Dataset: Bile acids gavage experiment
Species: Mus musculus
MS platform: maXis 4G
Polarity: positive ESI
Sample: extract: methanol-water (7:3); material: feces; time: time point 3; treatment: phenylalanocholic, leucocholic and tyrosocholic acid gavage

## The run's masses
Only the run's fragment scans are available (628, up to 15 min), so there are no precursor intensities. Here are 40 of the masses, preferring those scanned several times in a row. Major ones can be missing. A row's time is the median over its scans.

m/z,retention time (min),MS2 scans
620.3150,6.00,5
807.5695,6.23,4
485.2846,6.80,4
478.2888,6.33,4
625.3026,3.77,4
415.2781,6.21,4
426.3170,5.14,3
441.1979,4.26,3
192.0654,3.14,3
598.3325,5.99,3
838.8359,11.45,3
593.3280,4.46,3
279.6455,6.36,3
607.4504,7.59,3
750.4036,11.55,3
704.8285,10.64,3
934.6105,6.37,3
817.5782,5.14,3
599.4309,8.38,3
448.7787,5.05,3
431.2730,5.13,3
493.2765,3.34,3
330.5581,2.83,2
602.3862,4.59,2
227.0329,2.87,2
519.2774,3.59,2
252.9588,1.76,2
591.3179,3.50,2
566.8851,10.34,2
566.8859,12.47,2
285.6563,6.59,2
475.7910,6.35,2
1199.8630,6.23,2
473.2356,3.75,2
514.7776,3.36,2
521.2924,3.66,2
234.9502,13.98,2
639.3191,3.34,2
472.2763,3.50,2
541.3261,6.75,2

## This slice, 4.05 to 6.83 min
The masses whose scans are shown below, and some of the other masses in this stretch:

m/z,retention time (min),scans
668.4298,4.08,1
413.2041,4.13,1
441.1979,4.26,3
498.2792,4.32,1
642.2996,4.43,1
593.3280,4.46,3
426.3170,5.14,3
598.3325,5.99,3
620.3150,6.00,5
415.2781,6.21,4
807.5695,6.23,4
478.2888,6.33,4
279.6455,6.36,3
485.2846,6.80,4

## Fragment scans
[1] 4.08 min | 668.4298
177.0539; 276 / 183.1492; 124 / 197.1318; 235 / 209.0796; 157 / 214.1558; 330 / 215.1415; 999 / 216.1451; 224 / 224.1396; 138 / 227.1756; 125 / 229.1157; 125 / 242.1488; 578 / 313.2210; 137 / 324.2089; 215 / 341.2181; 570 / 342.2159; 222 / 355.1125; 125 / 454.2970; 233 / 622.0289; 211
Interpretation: Ion formula probably C32H58N7O8+. This spectrum alone may not be enough to confirm it. (p = 0.63).
Annotated peaks:
- 177.0539 C10H9O3+
- 183.1492 C10H19N2O+
- 197.1318 C15H17+
- 214.1558 C10H20N3O2+
- 224.1396 C11H18N3O2+
- 227.1756 C12H23N2O2+
- 229.1157 C5H17N4O6+
- 313.2210 C10H29N6O5+
- 324.2089 C20H26N3O+
- 454.2970 C17H40N7O7+

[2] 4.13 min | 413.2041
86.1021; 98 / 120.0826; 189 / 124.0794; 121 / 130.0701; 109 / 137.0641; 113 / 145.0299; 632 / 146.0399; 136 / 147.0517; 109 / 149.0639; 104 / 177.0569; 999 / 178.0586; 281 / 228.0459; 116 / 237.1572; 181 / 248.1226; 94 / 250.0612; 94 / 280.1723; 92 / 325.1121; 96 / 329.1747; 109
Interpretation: Ion formula probably C23H29N2O5+. (p = 0.58).
Chance of each structure for C23H28N2O5 [M+H]+:
- COc1cc(C=CC(=O)NCCCCNC(=O)CCc2ccc(O)cc2)ccc1O (in silico): 16%
- other: 84%
Annotated peaks:
- 145.0299 C9H5O2+
- 280.1723 C19H22NO+
- 329.1747 C20H25O4+

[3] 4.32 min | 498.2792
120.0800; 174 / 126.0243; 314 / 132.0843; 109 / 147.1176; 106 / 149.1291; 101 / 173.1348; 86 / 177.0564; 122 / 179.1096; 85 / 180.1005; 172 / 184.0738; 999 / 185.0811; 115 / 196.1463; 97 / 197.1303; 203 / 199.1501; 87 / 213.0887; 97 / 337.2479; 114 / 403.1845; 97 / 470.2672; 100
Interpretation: Ion formula probably C22H45NO9P+. This spectrum alone may not be enough to confirm it. (p = 0.53).
Annotated peaks:
- 120.0800 C8H10N+
- 147.1176 C11H15+
- 177.0564 C10H9O3+
- 184.0738 C5H15NO4P+
- 185.0811 C9H13O4+
- 197.1303 C8H22O3P+
- 199.1501 C15H19+
- 213.0887 C7H18O5P+
- 337.2479 C17H38O4P+

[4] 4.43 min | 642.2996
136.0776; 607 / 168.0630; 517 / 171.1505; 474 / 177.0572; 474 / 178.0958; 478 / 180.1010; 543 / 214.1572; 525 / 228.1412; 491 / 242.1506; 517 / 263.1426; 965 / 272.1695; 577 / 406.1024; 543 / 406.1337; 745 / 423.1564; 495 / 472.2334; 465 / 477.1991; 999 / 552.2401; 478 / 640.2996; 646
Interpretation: Ion formula probably C30H48N3O10S+. This scan alone may not settle the call. (p = 0.59).
Chance of each structure for C30H47N3O10S [M+H]+:
- prostaglandin J2-S-(S)-glutathione, CCCCCC(O)C=CC1C(=O)CC(SCC(NC(=O)CCC(N)C(=O)O)C(=O)NCC(=O)O)C1CC=CCCCC(=O)O: 15%
- prostaglandin A2-S-(R)-glutathione, CCCCCC(O)C=CC1C(SCC(NC(=O)CCC(N)C(=O)O)C(=O)NCC(=O)O)CC(=O)C1CC=CCCCC(=O)O: 10%
- other: 75%
Annotated peaks:
- 171.1505 C9H19N2O+
- 180.1010 C10H14NO2+
- 228.1412 C12H22NOS+
- 242.1506 C11H20N3O3+
- 272.1695 C14H26NO2S+
- 406.1337 C20H24NO6S+
- 552.2401 C26H38N3O8S+

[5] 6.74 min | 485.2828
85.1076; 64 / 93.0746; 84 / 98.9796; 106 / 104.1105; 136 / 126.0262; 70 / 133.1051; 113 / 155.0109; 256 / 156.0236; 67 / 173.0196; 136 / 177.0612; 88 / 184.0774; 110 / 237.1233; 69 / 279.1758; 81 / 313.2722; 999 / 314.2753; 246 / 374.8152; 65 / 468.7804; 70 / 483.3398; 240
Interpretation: Probably LPG 16:0, C22H45O9P, as [M+H]+. (p = 0.74).
Annotated peaks:
- 155.0109 C3H8O5P+
- 313.2722 C19H37O3+

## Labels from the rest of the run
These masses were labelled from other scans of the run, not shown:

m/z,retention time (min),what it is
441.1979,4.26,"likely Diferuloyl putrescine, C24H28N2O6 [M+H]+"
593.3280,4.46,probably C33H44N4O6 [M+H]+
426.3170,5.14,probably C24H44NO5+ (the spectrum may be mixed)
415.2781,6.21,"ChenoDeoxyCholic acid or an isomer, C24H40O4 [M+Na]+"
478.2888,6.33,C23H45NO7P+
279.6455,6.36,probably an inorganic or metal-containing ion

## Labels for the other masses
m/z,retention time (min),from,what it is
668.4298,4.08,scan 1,tentatively C32H58N7O8+
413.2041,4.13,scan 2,tentatively C23H29N2O5+
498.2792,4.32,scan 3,tentatively C22H45NO9P+
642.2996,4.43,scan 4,tentatively C30H48N3O10S+
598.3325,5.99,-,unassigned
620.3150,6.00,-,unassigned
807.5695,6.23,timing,probably [2M+Na]+ of the molecule that gives 415.2781 (ChenoDeoxyCholic acid or an isomer)
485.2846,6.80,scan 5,"likely LPG 16:0, C22H45O9P [M+H]+"

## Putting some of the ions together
- At 6.21 min, 2 masses probably come from one molecule, ChenoDeoxyCholic acid or an isomer (C24H40O4): 415.2781 [M+Na]+ and 807.5695 [2M+Na]+.